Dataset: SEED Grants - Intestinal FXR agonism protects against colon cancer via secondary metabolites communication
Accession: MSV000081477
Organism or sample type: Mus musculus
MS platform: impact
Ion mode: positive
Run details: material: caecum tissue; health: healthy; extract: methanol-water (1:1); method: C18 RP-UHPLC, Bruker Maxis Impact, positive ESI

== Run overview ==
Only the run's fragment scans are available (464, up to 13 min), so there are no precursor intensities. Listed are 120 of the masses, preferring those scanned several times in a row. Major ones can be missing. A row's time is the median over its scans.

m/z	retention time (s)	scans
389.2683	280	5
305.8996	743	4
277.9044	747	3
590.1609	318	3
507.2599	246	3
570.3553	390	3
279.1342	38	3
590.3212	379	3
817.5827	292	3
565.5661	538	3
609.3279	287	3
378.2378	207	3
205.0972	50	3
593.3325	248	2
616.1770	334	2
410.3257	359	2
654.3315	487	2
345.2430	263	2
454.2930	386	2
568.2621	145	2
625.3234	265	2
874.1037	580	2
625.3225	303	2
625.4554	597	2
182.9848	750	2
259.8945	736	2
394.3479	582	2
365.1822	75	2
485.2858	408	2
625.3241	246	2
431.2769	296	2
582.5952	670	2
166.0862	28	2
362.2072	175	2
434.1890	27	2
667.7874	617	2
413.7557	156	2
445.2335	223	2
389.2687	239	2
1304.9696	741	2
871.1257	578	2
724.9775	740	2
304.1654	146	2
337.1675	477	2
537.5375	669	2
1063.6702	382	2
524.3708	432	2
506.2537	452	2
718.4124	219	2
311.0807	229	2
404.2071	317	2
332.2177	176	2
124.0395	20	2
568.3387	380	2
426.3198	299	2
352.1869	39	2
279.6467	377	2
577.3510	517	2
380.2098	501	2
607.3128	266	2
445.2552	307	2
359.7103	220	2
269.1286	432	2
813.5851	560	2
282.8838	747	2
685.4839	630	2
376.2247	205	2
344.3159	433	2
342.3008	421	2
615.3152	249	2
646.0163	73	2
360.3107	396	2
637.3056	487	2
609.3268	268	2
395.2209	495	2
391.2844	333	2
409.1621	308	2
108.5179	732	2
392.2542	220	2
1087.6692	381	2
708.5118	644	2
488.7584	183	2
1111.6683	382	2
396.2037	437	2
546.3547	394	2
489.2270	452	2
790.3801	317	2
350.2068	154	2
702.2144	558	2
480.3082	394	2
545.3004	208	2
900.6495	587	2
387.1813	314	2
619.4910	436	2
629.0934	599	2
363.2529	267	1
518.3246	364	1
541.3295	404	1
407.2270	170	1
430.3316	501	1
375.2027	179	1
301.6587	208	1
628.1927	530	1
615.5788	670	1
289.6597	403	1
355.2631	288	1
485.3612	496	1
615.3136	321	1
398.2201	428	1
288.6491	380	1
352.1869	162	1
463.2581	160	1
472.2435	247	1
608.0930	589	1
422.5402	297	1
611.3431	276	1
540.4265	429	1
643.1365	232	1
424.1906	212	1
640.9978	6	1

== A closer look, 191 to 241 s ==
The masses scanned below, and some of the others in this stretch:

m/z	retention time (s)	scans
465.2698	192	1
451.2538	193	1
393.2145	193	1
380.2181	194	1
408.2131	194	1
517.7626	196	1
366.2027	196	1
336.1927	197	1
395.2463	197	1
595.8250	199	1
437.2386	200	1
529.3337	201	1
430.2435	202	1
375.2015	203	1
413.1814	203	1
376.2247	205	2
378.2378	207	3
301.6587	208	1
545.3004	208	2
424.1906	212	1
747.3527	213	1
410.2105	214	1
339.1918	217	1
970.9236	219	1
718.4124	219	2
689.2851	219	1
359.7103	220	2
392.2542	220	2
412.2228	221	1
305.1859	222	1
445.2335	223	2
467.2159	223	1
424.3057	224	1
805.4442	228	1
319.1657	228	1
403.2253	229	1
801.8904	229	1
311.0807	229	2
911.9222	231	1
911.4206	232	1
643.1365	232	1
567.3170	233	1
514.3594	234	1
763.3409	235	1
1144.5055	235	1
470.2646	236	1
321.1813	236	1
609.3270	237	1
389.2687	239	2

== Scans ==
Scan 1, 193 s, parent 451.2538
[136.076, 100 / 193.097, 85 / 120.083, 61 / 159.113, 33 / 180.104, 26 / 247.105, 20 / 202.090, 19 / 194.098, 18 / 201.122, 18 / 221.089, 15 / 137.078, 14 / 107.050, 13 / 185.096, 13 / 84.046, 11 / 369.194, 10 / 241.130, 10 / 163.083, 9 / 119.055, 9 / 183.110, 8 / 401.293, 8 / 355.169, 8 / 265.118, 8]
Low-mass fragments fit 159.113 C7H15N2O2+, 136.076 C8H10NO+, 107.050 C7H7O+.

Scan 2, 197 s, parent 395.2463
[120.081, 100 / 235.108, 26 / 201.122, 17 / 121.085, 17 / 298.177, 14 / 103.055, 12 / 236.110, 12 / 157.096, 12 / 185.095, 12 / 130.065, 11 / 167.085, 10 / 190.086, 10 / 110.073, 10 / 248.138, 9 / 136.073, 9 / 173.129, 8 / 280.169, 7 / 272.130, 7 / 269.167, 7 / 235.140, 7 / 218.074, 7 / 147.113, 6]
Low-mass fragments fit 147.113 C6H15N2O2+, 120.081 C8H10N+, 103.055 C8H7+.

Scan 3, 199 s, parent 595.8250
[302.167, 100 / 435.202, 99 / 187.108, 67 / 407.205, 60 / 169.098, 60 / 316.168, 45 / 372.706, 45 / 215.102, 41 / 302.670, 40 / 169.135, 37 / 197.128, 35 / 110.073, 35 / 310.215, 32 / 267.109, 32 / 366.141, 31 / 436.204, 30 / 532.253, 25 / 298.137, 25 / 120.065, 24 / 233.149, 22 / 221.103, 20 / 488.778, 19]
Low-mass fragments fit 120.065 C4H10NO3+.

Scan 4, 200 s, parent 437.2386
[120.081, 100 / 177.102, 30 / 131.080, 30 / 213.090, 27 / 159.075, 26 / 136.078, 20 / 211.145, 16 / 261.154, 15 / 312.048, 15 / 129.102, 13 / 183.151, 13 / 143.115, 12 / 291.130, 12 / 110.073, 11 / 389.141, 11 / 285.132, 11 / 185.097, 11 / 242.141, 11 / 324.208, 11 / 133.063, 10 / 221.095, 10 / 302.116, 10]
Low-mass fragments fit 129.102 C6H13N2O+, 120.081 C8H10N+.

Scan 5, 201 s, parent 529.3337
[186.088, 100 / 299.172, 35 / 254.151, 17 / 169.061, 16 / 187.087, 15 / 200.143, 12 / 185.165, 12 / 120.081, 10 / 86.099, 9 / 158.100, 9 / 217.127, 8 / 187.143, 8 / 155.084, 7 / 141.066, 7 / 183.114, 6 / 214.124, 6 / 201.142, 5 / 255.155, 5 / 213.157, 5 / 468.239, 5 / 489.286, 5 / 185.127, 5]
Ion formula probably C24H45N6O7+. Estimated probability 0.54.
Possible structures for C24H44N6O7 [M+H]+ (probability):
- CC(C)CC(N)C(=O)NC(CCC(N)=O)C(=O)NCC(=O)NC(CC(C)C)C(=O)NC(C(=O)O)C(C)C 6%
- CCC(C)C(N)C(=O)NC(C)C(=O)NC(CC(N)=O)C(=O)NC(C(=O)NC(C(=O)O)C(C)C)C(C)CC (in silico) 4%
- none of these 90%
Peaks:
- 120.081 C8H10N+
- 141.066 C6H9N2O2+
- 169.061 C7H9N2O3+
- 183.114 C9H15N2O2+
- 185.165 C10H21N2O+
- 186.088 C7H12N3O3+
- 187.087 C11H11N2O+
- 187.143 C9H19N2O2+
- 200.143 C14H18N+
- 299.172 C13H23N4O4+

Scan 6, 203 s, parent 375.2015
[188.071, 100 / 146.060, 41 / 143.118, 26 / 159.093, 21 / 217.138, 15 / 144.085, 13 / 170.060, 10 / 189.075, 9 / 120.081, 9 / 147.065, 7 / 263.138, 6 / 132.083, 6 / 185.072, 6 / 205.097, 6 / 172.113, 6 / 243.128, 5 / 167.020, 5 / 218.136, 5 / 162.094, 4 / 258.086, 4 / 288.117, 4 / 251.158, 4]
C19H27N4O4+; most likely C19H26N4O4 as [M+H]+. No structure assigned. Estimated probability 0.94.
Possible structures for C19H26N4O4 [M+H]+ (probability):
- CC(C)CC(NC(=O)CN)C(=O)NC(Cc1c[nH]c2ccccc12)C(=O)O 7%
- CCC(C)C(NC(=O)CN)C(=O)NC(Cc1c[nH]c2ccccc12)C(=O)O 4%
- none of these 89%
Peaks:
- 120.081 C8H10N+
- 143.118 C7H15N2O+
- 146.060 C9H8NO+
- 167.020 C5H3N4O3+
- 170.060 C11H8NO+
- 172.113 C12H14N+
- 185.072 C11H9N2O+
- 188.071 C11H10NO2+
- 205.097 C11H13N2O2+

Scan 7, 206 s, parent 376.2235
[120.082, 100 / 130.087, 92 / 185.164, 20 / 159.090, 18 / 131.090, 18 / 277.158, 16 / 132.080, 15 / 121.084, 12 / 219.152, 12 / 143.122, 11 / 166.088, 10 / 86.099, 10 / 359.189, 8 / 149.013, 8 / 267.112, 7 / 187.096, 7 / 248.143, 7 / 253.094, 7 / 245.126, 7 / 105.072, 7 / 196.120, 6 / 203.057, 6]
Ion formula probably C20H30N3O4+.

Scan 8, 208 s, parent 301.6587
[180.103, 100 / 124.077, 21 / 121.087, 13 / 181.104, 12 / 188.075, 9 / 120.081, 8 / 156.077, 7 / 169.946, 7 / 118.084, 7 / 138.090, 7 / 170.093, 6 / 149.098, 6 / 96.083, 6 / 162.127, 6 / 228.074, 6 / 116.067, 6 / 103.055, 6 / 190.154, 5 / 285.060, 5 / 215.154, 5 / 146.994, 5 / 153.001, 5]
Not annotated.

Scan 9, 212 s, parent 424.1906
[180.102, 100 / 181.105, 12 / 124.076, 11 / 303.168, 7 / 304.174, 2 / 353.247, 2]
Ion formula probably C20H30N3O5S+. A better scan would help confirm this. Estimated probability 0.77.
Peaks:
- 124.076 C7H10NO+
- 180.102 C10H14NO2+

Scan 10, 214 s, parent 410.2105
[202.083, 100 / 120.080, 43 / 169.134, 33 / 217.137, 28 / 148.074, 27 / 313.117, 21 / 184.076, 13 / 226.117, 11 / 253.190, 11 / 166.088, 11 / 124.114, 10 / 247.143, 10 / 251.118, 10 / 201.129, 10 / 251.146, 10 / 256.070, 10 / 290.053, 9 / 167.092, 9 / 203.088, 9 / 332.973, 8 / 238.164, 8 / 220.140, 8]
Low-mass fragments fit 169.134 C9H17N2O+, 167.092 C7H11N4O+.

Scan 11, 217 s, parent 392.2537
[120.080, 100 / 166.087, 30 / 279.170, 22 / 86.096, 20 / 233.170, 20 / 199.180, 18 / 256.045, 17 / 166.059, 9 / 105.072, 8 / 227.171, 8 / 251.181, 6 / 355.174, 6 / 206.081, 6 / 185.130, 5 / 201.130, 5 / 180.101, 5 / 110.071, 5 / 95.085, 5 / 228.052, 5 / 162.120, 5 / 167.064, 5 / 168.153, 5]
Ion formula probably C21H34N3O4+. Estimated probability 0.85.
Possible structures for C21H33N3O4 [M+H]+ (probability):
- Ile-Phe-Leu, CCC(C)C(N)C(=O)NC(Cc1ccccc1)C(=O)NC(CC(C)C)C(=O)O 7%
- Ile-Phe-Ile, CCC(C)C(N)C(=O)NC(Cc1ccccc1)C(=O)NC(C(=O)O)C(C)CC 6%
- Leu-Leu-Phe, CC(C)CC(N)C(=O)NC(CC(C)C)C(=O)NC(Cc1ccccc1)C(=O)O 6%
- Leu-Phe-Leu, CC(C)CC(N)C(=O)NC(Cc1ccccc1)C(=O)NC(CC(C)C)C(=O)O 5%
- Leu-Ile-Phe, CCC(C)C(NC(=O)C(N)CC(C)C)C(=O)NC(Cc1ccccc1)C(=O)O 5%
- none of these 71%
Peaks:
- 86.096 C5H12N+
- 95.085 C7H11+
- 110.071 C5H8N3+
- 120.080 C8H10N+
- 166.087 C9H12NO2+
- 180.101 C10H14NO2+
- 199.180 C11H23N2O+
- 206.081 C11H12NO3+
- 279.170 C15H23N2O3+

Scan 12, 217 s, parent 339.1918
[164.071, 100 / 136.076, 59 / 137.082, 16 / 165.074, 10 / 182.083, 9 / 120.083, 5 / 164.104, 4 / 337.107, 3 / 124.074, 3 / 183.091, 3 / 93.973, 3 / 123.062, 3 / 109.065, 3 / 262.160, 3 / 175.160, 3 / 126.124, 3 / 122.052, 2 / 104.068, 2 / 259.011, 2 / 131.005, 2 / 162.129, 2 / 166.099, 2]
Low-mass fragments fit 136.076 C8H10NO+. Candidate ion formulas, none certain: C17H27N2O5+, score 0.15.

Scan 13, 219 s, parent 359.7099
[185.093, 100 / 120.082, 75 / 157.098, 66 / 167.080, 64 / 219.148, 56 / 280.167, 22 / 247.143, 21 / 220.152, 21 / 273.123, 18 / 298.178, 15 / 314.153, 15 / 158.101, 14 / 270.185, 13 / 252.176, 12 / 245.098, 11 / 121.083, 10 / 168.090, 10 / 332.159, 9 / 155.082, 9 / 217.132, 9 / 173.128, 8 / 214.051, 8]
Low-mass fragments fit 155.082 C7H11N2O2+.

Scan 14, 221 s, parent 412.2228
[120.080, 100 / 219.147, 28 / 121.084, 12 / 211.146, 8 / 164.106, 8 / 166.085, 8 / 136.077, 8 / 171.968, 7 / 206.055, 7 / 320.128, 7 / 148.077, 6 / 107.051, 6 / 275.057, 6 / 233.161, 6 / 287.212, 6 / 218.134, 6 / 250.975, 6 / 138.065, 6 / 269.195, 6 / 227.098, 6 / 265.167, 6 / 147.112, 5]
C23H30N3O4+; most likely C23H29N3O4 as [M+H]+. No structure assigned. Estimated probability 0.80.
Possible structures for C23H29N3O4 [M+H]+ (probability):
- Val-Phe-Phe, CC(C)C(N)C(=O)NC(Cc1ccccc1)C(=O)NC(Cc1ccccc1)C(=O)O 16%
- Phe-Val-Phe, CC(C)C(NC(=O)C(N)Cc1ccccc1)C(=O)NC(Cc1ccccc1)C(=O)O 12%
- Phe-Phe-Val, CC(C)C(NC(=O)C(Cc1ccccc1)NC(=O)C(N)Cc1ccccc1)C(=O)O 4%
- none of these 68%
Peaks:
- 120.080 C8H10N+
- 148.077 C9H10NO+
- 164.106 C10H14NO+
- 287.212 C18H27N2O+
- 320.128 C20H18NO3+

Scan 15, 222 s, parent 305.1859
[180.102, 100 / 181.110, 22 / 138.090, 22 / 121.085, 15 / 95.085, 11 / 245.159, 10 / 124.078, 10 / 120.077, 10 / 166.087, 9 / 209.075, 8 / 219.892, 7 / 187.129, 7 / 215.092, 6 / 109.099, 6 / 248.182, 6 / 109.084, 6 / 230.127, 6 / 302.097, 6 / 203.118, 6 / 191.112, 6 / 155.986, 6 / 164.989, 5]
C17H25N2O3+; most likely C17H24N2O3 as [M+H]+. No structure assigned. Estimated probability 0.80.
Peaks:
- 95.085 C7H11+
- 121.085 C5H13O3+
- 138.090 C8H12NO+
- 166.087 C9H12NO2+
- 180.102 C10H14NO2+
- 181.110 C10H15NO2+•
- 203.118 C12H15N2O+

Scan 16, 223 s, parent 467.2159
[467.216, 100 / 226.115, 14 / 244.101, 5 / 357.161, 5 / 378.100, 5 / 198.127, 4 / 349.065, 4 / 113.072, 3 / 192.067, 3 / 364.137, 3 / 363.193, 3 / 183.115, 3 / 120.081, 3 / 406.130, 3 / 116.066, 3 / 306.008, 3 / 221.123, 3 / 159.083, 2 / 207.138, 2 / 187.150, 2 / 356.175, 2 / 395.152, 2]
Ion formula probably C24H32N2NaO6+. Another ion of the same compound would help confirm this. Estimated probability 0.81.
Peaks:
- 113.072 C5H9N2O+
- 120.081 C8H10N+
- 192.067 C13H8N2+•
- 198.127 C14H16N+
- 207.138 C13H19O2+
- 244.101 C17H12N2+•
- 357.161 C23H21N2O2+
- 467.216 precursor

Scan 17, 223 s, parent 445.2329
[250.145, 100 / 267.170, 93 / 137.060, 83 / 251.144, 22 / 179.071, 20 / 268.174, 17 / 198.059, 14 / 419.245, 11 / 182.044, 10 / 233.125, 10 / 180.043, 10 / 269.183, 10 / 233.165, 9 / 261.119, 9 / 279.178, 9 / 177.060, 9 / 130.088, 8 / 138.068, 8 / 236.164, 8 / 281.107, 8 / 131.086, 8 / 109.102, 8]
Ion formula probably C24H33N2O6+. Estimated probability 0.82.
Possible structures for C24H32N2O6 [M+H]+ (probability):
- JBIR-94, COc1cc(CCC(=O)NCCCCNC(=O)CCc2ccc(O)c(OC)c2)ccc1O 40%
- none of these 60%
Peaks:
- 131.086 C10H11+
- 137.060 C8H9O2+
- 179.071 C10H11O3+
- 233.165 C14H21N2O+
- 236.164 C14H22NO2+
- 250.145 C14H20NO3+
- 251.144 C18H19O+
- 267.170 C14H23N2O3+

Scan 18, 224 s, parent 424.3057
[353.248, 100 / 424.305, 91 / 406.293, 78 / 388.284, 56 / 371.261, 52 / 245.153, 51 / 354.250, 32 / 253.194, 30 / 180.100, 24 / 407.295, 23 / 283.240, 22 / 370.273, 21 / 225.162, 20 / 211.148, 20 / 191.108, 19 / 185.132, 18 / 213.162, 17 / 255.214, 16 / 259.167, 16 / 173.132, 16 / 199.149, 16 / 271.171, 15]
Ion formula C24H42NO5+; adduct and structure open.

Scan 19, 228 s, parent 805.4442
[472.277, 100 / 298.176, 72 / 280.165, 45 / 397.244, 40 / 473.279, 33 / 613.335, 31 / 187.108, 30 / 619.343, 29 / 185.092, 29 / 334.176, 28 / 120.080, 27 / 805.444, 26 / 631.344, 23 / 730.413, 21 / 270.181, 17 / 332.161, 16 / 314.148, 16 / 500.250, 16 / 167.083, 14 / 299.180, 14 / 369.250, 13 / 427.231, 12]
Neutral losses: C2H5NO2 to 730.413. Low-mass fragments fit 120.080 C8H10N+.

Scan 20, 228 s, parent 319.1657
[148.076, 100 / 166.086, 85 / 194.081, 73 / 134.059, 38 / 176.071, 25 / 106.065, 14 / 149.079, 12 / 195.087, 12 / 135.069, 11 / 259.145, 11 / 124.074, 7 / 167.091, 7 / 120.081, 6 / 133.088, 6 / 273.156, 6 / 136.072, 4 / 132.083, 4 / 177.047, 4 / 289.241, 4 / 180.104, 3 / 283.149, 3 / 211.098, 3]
C17H23N2O4+; most likely C17H22N2O4 as [M+H]+. No structure assigned. Estimated probability 0.86.
Peaks:
- 106.065 C7H8N+
- 120.081 C8H10N+
- 134.059 C8H8NO+
- 148.076 C9H10NO+
- 166.086 C9H12NO2+
- 176.071 C10H10NO2+
- 194.081 C10H12NO3+
- 259.145 C15H19N2O2+ loss of C2H4O2

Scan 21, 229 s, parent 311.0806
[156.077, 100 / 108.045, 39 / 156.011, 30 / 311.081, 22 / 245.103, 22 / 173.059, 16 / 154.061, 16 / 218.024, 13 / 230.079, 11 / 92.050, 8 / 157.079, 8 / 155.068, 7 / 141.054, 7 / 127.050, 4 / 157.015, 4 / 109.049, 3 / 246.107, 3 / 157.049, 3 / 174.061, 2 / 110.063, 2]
[M+H]+ of C12H14N4O4S, probably Sulfadimethoxine, COc1cc(NS(=O)(=O)c2ccc(N)cc2)nc(OC)n1. Estimated probability 0.78. Likely class: Benzene and substituted derivatives.
Possible structures for C12H14N4O4S [M+H]+ (probability):
- Sulfadimethoxine, COc1cc(NS(=O)(=O)c2ccc(N)cc2)nc(OC)n1 78%
- sulphamoprine, COc1cc(OC)nc(NS(=O)(=O)c2ccc(N)cc2)n1 9%
- Sulfadoxine, COc1ncnc(NS(=O)(=O)c2ccc(N)cc2)c1OC 5%
- none of these 8%
Peaks:
- 92.050 C6H6N+ from *c1ccc(N)cc1
- 108.045 C6H6NO+
- 127.050 C5H7N2O2+
- 141.054 C7H9O3+
- 154.061 C6H8N3O2+ from *Nc1cc(OC)nc(OC)n1
- 156.011 C6H6NO2S+ from *S(=O)(=O)c1ccc(N)cc1
- 156.077 C6H10N3O2+ from *Nc1cc(OC)nc(OC)n1
- 230.079 C11H10N4O2+•
- 245.103 C12H13N4O2+ loss of H2O2S
- 311.081 precursor

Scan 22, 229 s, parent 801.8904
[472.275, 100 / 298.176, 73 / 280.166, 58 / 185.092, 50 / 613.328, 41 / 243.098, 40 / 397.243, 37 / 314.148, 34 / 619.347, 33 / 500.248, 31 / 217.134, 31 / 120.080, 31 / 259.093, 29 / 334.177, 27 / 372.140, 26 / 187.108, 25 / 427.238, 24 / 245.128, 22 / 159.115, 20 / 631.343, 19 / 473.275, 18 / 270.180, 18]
Unassigned.

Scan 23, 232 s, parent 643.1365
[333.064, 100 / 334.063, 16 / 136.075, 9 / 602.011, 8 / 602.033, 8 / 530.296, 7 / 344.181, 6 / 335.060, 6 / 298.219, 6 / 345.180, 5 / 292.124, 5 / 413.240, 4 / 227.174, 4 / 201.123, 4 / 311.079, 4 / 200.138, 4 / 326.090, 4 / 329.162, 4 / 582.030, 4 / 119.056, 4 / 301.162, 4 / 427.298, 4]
Elutes with scan 21, and together they fit one molecule, C12H14N4O4S, as [M+H]+ there and [2M+Na]+ here. The ion is then C24H28N8NaO8S2+.
Peaks:
- 201.123 C9H17N2O3+

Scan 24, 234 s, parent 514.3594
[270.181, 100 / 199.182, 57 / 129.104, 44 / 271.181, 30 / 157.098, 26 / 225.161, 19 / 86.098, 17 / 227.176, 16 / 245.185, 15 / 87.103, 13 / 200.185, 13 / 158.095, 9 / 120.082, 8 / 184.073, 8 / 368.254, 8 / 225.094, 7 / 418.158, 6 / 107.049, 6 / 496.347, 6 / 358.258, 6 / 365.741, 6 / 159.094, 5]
C25H48N5O6+; most likely C25H47N5O6 as [M+H]+. No structure assigned. Estimated probability 0.76.
Possible structures for C25H47N5O6 [M+H]+ (probability):
- CCC(C)C(NC(=O)C(NC(=O)C(NC(=O)CNC(=O)C(N)C(C)C)C(C)CC)C(C)CC)C(=O)O (in silico) 6%
- CCC(C)C(N)C(=O)NC(C)C(=O)NC(C)(C)C(=O)NC(C(=O)NC(C(=O)O)C(C)CC)C(C)CC (in silico) 4%
- none of these 90%
Peaks:
- 107.049 C7H7O+
- 157.098 C7H13N2O2+
- 227.176 C12H23N2O2+
- 245.185 C12H25N2O3+
- 270.181 C13H24N3O3+
- 271.181 C17H23N2O+
- 368.254 C19H34N3O4+

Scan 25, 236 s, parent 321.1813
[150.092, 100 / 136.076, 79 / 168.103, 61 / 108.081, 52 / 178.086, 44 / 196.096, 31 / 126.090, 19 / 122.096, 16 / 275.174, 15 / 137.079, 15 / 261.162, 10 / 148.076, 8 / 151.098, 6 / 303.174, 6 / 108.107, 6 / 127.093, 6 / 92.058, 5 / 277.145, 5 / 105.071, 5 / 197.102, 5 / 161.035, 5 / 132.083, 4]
C17H25N2O4+; most likely C17H24N2O4 as [M+H]+. No structure assigned. Estimated probability 0.87.
Peaks:
- 105.071 C8H9+
- 108.081 C7H10N+
- 122.096 C8H12N+
- 136.076 C8H10NO+
- 148.076 C9H10NO+
- 150.092 C9H12NO+
- 161.035 C8H5N2O2+
- 168.103 C9H14NO2+
- 178.086 C10H12NO2+
- 196.096 C10H14NO3+

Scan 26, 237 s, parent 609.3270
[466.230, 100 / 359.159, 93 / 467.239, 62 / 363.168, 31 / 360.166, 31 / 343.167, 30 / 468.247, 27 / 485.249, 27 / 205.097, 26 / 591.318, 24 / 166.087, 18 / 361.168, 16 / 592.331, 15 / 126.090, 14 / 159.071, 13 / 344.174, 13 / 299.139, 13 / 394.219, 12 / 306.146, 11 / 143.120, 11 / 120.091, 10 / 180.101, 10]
C33H45N4O7+; most likely C33H44N4O7 as [M+H]+. No structure assigned.

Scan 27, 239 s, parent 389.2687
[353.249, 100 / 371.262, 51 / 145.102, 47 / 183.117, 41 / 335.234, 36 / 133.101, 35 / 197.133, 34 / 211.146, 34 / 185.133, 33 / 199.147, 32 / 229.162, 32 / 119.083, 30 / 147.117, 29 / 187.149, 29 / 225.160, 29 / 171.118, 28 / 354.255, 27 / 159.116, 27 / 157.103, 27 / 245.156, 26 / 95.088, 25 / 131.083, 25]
C24H37O4+; most likely C24H36O4 as [M+H]+. No structure assigned.

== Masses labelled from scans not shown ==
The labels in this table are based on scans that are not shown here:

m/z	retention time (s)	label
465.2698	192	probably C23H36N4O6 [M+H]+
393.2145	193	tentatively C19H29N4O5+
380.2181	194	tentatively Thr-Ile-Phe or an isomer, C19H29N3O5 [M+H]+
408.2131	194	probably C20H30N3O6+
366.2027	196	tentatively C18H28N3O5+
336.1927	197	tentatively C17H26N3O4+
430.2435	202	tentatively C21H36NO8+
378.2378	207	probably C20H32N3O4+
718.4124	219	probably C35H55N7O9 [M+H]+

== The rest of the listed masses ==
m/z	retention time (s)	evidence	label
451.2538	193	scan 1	unlabelled
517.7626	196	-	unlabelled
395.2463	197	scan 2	unlabelled
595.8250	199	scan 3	unlabelled
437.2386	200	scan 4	unlabelled
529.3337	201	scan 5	tentatively C24H45N6O7+
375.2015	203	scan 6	probably C19H26N4O4 [M+H]+
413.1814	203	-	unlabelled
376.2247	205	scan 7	tentatively C20H30N3O4+
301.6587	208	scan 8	unlabelled
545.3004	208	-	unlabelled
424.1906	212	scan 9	tentatively C20H30N3O5S+
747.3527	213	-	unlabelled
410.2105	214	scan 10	unlabelled
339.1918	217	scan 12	unlabelled
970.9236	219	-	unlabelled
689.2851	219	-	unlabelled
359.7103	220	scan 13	unlabelled
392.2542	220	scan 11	tentatively C21H34N3O4+
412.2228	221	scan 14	probably C23H29N3O4 [M+H]+
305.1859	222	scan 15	probably C17H24N2O3 [M+H]+
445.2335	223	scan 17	tentatively C24H33N2O6+
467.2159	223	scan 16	tentatively C24H32N2NaO6+
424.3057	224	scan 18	probably C24H42NO5+
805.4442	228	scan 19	unlabelled
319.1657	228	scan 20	probably C17H22N2O4 [M+H]+
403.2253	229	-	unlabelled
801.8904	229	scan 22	unlabelled
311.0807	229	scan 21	likely Sulfadimethoxine, C12H14N4O4S [M+H]+, often an added standard
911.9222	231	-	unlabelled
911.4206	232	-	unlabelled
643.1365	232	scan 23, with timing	probably [2M+Na]+ of the molecule that gives 311.0807 (likely Sulfadimethoxine), often an added standard
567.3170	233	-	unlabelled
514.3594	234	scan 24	probably C25H47N5O6 [M+H]+
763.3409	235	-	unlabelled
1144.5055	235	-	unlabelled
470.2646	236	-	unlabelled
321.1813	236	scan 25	probably C17H24N2O4 [M+H]+
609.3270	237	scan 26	probably C33H44N4O7 [M+H]+
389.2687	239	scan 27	probably C24H36O4 [M+H]+

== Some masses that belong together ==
- At 229 s, 2 masses probably come from one molecule, likely Sulfadimethoxine (C12H14N4O4S), often an added standard: 311.0807 [M+H]+ and 643.1365 [2M+Na]+.